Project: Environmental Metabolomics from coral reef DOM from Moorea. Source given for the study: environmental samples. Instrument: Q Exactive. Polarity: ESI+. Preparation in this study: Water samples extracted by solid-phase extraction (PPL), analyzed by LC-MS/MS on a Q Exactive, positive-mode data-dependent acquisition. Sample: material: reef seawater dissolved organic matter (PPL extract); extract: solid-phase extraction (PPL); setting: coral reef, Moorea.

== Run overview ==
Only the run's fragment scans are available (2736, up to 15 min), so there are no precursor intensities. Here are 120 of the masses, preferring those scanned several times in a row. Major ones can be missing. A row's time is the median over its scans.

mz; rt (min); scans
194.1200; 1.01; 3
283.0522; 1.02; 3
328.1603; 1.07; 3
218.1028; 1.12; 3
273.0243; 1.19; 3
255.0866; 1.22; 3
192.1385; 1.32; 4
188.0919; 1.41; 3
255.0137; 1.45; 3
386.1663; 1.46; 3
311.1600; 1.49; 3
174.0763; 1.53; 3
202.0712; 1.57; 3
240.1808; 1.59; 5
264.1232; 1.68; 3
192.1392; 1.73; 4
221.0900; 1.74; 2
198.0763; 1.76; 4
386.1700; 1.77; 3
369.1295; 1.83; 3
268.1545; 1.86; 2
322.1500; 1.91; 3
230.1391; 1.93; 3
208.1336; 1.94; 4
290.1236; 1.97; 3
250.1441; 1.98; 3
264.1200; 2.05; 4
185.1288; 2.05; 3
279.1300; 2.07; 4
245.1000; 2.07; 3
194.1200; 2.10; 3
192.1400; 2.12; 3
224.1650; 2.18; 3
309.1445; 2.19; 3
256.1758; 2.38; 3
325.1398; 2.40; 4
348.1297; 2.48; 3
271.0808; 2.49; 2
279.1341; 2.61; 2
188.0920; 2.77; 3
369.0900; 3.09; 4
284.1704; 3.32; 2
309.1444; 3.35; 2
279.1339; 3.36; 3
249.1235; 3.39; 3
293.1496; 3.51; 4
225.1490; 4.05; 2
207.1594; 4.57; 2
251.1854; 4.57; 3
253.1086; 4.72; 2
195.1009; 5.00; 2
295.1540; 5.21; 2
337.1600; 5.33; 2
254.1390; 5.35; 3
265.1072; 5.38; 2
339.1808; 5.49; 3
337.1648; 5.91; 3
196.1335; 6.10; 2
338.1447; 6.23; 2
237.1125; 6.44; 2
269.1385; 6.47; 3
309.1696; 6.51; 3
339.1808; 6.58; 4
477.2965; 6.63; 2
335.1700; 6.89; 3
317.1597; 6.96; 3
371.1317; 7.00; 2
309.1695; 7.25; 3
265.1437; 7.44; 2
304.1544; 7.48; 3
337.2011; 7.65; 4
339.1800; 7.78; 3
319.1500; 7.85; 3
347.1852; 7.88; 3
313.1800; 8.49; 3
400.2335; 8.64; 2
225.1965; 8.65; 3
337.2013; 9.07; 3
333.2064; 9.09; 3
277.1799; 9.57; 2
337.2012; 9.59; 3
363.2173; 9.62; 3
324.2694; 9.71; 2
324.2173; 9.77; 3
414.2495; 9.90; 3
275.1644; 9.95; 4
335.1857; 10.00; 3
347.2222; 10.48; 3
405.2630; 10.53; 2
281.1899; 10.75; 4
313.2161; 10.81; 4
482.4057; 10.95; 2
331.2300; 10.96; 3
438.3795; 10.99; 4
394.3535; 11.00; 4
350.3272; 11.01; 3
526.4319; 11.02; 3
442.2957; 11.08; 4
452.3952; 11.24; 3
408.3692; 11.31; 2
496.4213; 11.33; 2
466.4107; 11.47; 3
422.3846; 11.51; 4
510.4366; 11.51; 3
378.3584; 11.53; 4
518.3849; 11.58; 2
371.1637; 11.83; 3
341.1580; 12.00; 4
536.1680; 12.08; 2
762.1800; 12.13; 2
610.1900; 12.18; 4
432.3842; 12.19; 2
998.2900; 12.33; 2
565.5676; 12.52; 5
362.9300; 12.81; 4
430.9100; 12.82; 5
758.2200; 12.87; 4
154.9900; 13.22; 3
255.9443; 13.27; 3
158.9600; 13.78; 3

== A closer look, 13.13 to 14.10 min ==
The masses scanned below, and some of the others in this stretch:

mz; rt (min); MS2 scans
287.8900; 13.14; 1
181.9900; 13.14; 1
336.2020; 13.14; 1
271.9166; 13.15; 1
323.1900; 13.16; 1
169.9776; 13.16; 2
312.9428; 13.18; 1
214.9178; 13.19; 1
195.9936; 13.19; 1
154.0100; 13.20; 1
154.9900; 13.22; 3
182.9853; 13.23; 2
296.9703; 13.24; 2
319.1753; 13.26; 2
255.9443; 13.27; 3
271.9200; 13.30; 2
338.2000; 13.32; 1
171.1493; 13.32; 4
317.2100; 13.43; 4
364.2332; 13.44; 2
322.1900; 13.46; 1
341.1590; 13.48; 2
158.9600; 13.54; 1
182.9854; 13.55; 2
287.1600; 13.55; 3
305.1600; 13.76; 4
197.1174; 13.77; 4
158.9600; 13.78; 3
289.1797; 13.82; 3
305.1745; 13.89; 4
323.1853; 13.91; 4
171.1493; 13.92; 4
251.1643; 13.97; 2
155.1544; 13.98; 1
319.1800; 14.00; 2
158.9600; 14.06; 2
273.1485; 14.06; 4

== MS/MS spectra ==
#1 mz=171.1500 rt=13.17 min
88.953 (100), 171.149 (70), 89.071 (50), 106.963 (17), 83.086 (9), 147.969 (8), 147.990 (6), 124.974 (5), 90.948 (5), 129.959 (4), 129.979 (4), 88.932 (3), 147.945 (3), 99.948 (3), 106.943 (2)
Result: C9H19N2O+; most likely C9H18N2O as [M+H]+. No structure assigned.

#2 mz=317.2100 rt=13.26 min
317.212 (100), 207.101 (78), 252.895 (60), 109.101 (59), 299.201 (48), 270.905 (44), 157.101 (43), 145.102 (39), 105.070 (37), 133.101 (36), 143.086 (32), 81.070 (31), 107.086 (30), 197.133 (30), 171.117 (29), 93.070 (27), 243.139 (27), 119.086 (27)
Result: Ion formula probably C20H29O3+.
Assigned peaks:
- 81.070 = C6H9+
- 93.070 = C7H9+
- 105.070 = C8H9+
- 107.086 = C8H11+
- 109.101 = C8H13+
- 119.086 = C9H11+
- 133.101 = C10H13+
- 143.086 = C11H11+
- 157.101 = C12H13+
- 171.117 = C13H15+
- 197.133 = C15H17+
- 207.101 = C12H15O3+
- 243.139 = C16H19O2+
- 299.201 = C20H27O2+
- 317.212 = precursor

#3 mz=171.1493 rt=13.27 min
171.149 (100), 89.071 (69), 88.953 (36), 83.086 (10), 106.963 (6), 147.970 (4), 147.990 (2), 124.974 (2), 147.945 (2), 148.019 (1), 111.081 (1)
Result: C9H19N2O+; most likely C9H18N2O as [M+H]+. No structure assigned.
Assigned peaks:
- 83.086 = C6H11+
- 89.071 = C3H9N2O+
- 171.149 = precursor

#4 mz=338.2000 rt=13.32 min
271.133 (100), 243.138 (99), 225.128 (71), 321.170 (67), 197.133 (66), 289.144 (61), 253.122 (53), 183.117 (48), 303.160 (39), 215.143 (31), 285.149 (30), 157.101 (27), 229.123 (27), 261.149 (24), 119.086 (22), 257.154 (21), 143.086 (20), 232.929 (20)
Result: Reads as calcium adduct ion (CaC17H32NO3+).

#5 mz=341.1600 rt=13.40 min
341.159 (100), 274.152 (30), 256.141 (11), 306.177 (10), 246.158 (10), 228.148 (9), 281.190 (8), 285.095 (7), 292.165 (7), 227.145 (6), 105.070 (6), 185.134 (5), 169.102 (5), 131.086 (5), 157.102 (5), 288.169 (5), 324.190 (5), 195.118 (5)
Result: By mass alone: 157.102 C12H13+, 105.070 C8H9+.

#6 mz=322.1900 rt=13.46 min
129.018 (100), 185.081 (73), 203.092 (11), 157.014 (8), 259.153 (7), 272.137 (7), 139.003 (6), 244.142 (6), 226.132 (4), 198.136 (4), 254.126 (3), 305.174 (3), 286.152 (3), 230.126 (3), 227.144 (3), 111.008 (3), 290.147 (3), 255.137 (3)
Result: No annotation.

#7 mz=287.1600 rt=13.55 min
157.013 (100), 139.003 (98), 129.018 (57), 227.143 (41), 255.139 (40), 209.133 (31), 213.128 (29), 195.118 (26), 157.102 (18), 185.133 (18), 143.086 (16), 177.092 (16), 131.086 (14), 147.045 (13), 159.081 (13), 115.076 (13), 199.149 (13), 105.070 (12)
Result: By mass alone: 157.102 C12H13+, 157.013 C6H5O5+, 143.086 C11H11+, 129.018 C5H5O4+, 115.076 C6H11O2+, 105.070 C8H9+.

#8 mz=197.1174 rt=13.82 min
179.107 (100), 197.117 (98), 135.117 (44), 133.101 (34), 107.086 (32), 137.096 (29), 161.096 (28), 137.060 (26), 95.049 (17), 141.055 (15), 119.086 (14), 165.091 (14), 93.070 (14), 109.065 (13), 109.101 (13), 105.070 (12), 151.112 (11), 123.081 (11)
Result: Tentative: Loliolide (C11H16O3, [M+H]+), CC1(C)CC(O)CC2(C)OC(=O)C=C12, or a close isomer. Class: Organoheterocyclic compounds / Benzofurans.
Assigned peaks:
- 93.070 = C7H9+
- 95.049 = C6H7O+
- 105.070 = C8H9+
- 107.086 = C8H11+
- 109.065 = C7H9O+
- 109.101 = C8H13+
- 119.086 = C9H11+
- 123.081 = C8H11O+
- 133.101 = C10H13+
- 135.117 = C10H15+
- 137.060 = C8H9O2+
- 137.096 = C9H13O+
- 151.112 = C10H15O+
- 161.096 = C11H13O+
- 179.107 = C11H15O2+
- 197.117 = precursor

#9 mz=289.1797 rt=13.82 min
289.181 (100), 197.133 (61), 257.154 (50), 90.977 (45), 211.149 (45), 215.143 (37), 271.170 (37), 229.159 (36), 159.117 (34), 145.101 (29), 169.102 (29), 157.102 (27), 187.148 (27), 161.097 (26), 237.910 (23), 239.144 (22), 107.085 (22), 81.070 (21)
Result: Composition C18H25O3+; not identified further.
Assigned peaks:
- 81.070 = C6H9+
- 107.085 = C8H11+
- 157.102 = C12H13+
- 159.117 = C12H15+
- 161.097 = C11H13O+
- 169.102 = C13H13+
- 187.148 = C14H19+
- 197.133 = C15H17+
- 211.149 = C16H19+
- 215.143 = C15H19O+
- 229.159 = C16H21O+
- 239.144 = C17H19O+
- 257.154 = C17H21O2+
- 271.170 = C18H23O2+
- 289.181 = precursor

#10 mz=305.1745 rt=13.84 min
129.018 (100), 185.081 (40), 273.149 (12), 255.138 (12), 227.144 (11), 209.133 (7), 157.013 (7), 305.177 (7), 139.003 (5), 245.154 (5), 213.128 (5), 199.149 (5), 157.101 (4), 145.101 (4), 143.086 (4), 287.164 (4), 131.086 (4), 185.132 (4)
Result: Ion formula probably C18H25O4+. Another ion of the same compound would help confirm this.
Assigned peaks:
- 129.018 = C5H5O4+
- 143.086 = C11H11+
- 157.101 = C12H13+
- 185.081 = C9H13O4+
- 185.132 = C14H17+
- 199.149 = C15H19+
- 209.133 = C16H17+
- 213.128 = C15H17O+
- 227.144 = C16H19O+
- 245.154 = C16H21O2+
- 255.138 = C17H19O2+
- 273.149 = C17H21O3+
- 287.164 = C18H23O3+
- 305.177 = precursor

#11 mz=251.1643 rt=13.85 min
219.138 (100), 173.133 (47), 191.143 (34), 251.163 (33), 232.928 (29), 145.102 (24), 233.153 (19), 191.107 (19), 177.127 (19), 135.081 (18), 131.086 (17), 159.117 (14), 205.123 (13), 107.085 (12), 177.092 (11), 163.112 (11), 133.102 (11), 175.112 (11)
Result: C15H23O3+; most likely C15H22O3 as [M+H]+. No structure assigned.
Assigned peaks:
- 107.085 = C8H11+
- 133.102 = C10H13+
- 135.081 = C9H11O+
- 159.117 = C12H15+
- 163.112 = C11H15O+
- 173.133 = C13H17+
- 175.112 = C12H15O+
- 177.092 = C11H13O2+
- 177.127 = C12H17O+
- 191.107 = C12H15O2+
- 191.143 = C13H19O+
- 205.123 = C13H17O2+
- 219.138 = C14H19O2+
- 233.153 = C15H21O2+
- 251.163 = precursor

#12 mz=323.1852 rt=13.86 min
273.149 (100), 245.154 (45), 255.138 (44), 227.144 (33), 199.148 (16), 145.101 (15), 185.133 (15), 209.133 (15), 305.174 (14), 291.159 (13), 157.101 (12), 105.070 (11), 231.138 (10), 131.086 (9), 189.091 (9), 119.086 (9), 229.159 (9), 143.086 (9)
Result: C18H27O5+; most likely C18H26O5 as [M+H]+. No structure assigned.
Assigned peaks:
- 105.070 = C8H9+
- 119.086 = C9H11+
- 143.086 = C11H11+
- 157.101 = C12H13+
- 185.133 = C14H17+
- 189.091 = C12H13O2+
- 199.148 = C15H19+
- 209.133 = C16H17+
- 227.144 = C16H19O+
- 229.159 = C16H21O+
- 231.138 = C15H19O2+
- 245.154 = C16H21O2+
- 255.138 = C17H19O2+
- 273.149 = C17H21O3+
- 291.159 = C17H23O4+

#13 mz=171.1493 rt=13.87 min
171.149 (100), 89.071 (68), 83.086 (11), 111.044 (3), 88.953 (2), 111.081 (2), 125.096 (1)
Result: C9H19N2O+; most likely C9H18N2O as [M+H]+. No structure assigned.
Assigned peaks:
- 83.086 = C6H11+
- 89.071 = C3H9N2O+
- 171.149 = precursor
Structure candidates for C9H18N2O [M+H]+, most likely first:
- 3-Cyclohexyl-1,1-dimethylurea, CN(C)C(=O)NC1CCCCC1 0.12
- 1-Cyclohexyl-3-ethylurea, CCNC(=O)NC1CCCCC1 0.05
- other 0.83

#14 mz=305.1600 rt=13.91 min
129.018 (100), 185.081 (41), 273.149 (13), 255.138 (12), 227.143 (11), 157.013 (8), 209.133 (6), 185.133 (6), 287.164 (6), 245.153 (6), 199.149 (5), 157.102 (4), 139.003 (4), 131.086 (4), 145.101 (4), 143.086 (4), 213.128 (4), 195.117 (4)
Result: C14H25O7+; most likely C14H24O7 as [M+H]+. No structure assigned.
Assigned peaks:
- 129.018 = C5H5O4+
- 143.086 = C11H11+
- 157.013 = C6H5O5+
- 157.102 = C12H13+
- 185.081 = C9H13O4+

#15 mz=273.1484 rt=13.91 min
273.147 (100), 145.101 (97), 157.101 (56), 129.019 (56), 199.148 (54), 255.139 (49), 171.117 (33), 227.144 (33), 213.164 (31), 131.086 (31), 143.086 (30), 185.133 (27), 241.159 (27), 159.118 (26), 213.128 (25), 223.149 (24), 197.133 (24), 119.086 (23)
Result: Neutral losses: CH2O2 to 227.144, C2H4O2 to 213.128, C2H2O3 to 199.148. By mass alone: 171.117 C13H15+, 157.101 C12H13+, 143.086 C11H11+, 119.086 C9H11+.

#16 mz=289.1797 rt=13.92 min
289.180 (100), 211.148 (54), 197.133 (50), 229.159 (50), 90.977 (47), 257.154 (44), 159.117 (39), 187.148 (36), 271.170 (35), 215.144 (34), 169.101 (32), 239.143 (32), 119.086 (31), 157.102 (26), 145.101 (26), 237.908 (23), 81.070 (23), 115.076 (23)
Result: Composition C18H25O3+; not identified further.
Assigned peaks:
- 81.070 = C6H9+
- 115.076 = C6H11O2+
- 119.086 = C9H11+
- 157.102 = C12H13+
- 159.117 = C12H15+
- 169.101 = C13H13+
- 187.148 = C14H19+
- 197.133 = C15H17+
- 211.148 = C16H19+
- 215.144 = C15H19O+
- 229.159 = C16H21O+
- 239.143 = C17H19O+
- 257.154 = C17H21O2+
- 271.170 = C18H23O2+
- 289.180 = precursor

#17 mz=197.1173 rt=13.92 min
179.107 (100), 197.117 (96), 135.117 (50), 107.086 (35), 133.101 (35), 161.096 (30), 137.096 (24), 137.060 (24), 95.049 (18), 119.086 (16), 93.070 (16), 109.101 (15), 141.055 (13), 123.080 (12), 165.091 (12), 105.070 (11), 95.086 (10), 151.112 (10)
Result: Level 3: C11H16O3 | [M+H]+ | Loliolide or isomer | CC1(C)CC(O)CC2(C)OC(=O)C=C12. (Benzofurans).
Assigned peaks:
- 93.070 = C7H9+
- 95.049 = C6H7O+
- 95.086 = C7H11+
- 105.070 = C8H9+
- 107.086 = C8H11+
- 109.101 = C8H13+
- 119.086 = C9H11+
- 123.080 = C8H11O+
- 133.101 = C10H13+
- 135.117 = C10H15+
- 137.060 = C8H9O2+
- 137.096 = C9H13O+
- 151.112 = C10H15O+
- 161.096 = C11H13O+
- 179.107 = C11H15O2+
- 197.117 = precursor

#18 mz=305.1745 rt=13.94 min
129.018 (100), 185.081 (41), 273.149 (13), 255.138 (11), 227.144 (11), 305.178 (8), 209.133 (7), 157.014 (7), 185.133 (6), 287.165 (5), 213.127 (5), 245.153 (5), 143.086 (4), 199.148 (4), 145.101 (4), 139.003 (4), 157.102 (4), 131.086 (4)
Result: The ion is best explained as C18H25O4+.
Assigned peaks:
- 129.018 = C5H5O4+
- 143.086 = C11H11+
- 157.102 = C12H13+
- 185.081 = C9H13O4+
- 185.133 = C14H17+
- 199.148 = C15H19+
- 209.133 = C16H17+
- 213.127 = C15H17O+
- 227.144 = C16H19O+
- 245.153 = C16H21O2+
- 255.138 = C17H19O2+
- 273.149 = C17H21O3+
- 287.165 = C18H23O3+
- 305.178 = precursor

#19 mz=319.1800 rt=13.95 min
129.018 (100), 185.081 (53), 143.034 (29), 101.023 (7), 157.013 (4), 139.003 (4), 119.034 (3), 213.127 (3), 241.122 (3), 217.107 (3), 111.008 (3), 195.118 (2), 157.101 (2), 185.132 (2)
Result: By mass alone: 101.023 C4H5O3+.

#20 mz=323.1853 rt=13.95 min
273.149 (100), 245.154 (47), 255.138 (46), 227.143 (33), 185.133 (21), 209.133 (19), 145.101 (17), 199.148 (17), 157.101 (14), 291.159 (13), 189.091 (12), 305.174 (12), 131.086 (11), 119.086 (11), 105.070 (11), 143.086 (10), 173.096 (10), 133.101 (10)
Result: C18H27O5+; most likely C18H26O5 as [M+H]+. No structure assigned.
Assigned peaks:
- 105.070 = C8H9+
- 119.086 = C9H11+
- 133.101 = C10H13+
- 143.086 = C11H11+
- 157.101 = C12H13+
- 173.096 = C12H13O+
- 185.133 = C14H17+
- 189.091 = C12H13O2+
- 199.148 = C15H19+
- 209.133 = C16H17+
- 227.143 = C16H19O+
- 245.154 = C16H21O2+
- 255.138 = C17H19O2+
- 273.149 = C17H21O3+
- 291.159 = C17H23O4+
- 305.174 = C18H25O4+

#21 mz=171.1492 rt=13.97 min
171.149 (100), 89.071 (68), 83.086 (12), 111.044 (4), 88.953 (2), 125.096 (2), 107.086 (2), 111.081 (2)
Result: C9H19N2O+; most likely C9H18N2O as [M+H]+. No structure assigned.
Assigned peaks:
- 83.086 = C6H11+
- 89.071 = C3H9N2O+
- 171.149 = precursor
Structure candidates for C9H18N2O [M+H]+, most likely first:
- 3-Cyclohexyl-1,1-dimethylurea, CN(C)C(=O)NC1CCCCC1 0.12
- 1-Cyclohexyl-3-ethylurea, CCNC(=O)NC1CCCCC1 0.05
- other 0.83

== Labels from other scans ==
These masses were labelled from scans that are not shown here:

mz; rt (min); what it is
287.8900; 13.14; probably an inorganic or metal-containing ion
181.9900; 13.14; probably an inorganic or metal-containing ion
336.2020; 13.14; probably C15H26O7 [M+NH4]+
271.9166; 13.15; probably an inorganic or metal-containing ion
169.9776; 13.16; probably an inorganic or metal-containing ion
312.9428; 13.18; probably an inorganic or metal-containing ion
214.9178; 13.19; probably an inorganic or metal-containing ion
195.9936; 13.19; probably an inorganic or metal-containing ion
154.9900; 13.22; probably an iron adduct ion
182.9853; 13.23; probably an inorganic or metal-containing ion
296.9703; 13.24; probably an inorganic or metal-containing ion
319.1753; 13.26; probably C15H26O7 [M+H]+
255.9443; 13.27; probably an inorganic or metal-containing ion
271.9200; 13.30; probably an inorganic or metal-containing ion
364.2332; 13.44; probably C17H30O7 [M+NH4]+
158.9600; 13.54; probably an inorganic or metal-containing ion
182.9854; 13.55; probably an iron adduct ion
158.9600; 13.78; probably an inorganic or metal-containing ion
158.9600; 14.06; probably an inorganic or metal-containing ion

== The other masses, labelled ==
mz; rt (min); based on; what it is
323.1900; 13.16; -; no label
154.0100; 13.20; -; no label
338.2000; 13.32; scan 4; probably a calcium adduct ion
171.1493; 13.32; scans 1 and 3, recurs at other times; probably C9H18N2O [M+H]+ (perhaps background, or a peak's tail)
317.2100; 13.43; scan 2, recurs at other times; tentatively C20H29O3+ (perhaps background, or a peak's tail)
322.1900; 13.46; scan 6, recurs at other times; no label (perhaps background, or a peak's tail)
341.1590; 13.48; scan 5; no label
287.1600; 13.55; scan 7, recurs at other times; no label (perhaps background, or a peak's tail)
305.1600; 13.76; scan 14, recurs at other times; probably C14H24O7 [M+H]+ (perhaps background, or a peak's tail)
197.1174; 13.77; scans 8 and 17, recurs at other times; tentatively Loliolide or an isomer, C11H16O3 [M+H]+ (perhaps background, or a peak's tail)
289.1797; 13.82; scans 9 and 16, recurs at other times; C18H25O3+ (perhaps background, or a peak's tail)
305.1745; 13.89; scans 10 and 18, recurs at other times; tentatively C18H25O4+ (perhaps background, or a peak's tail)
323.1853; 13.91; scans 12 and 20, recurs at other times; probably C18H26O5 [M+H]+ (perhaps background, or a peak's tail)
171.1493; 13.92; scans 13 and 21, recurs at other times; probably C9H18N2O [M+H]+ (perhaps background, or a peak's tail)
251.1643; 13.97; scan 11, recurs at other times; probably C15H22O3 [M+H]+ (perhaps background, or a peak's tail)
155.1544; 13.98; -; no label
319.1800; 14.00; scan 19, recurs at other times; no label (perhaps background, or a peak's tail)
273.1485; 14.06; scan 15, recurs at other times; no label (perhaps background, or a peak's tail)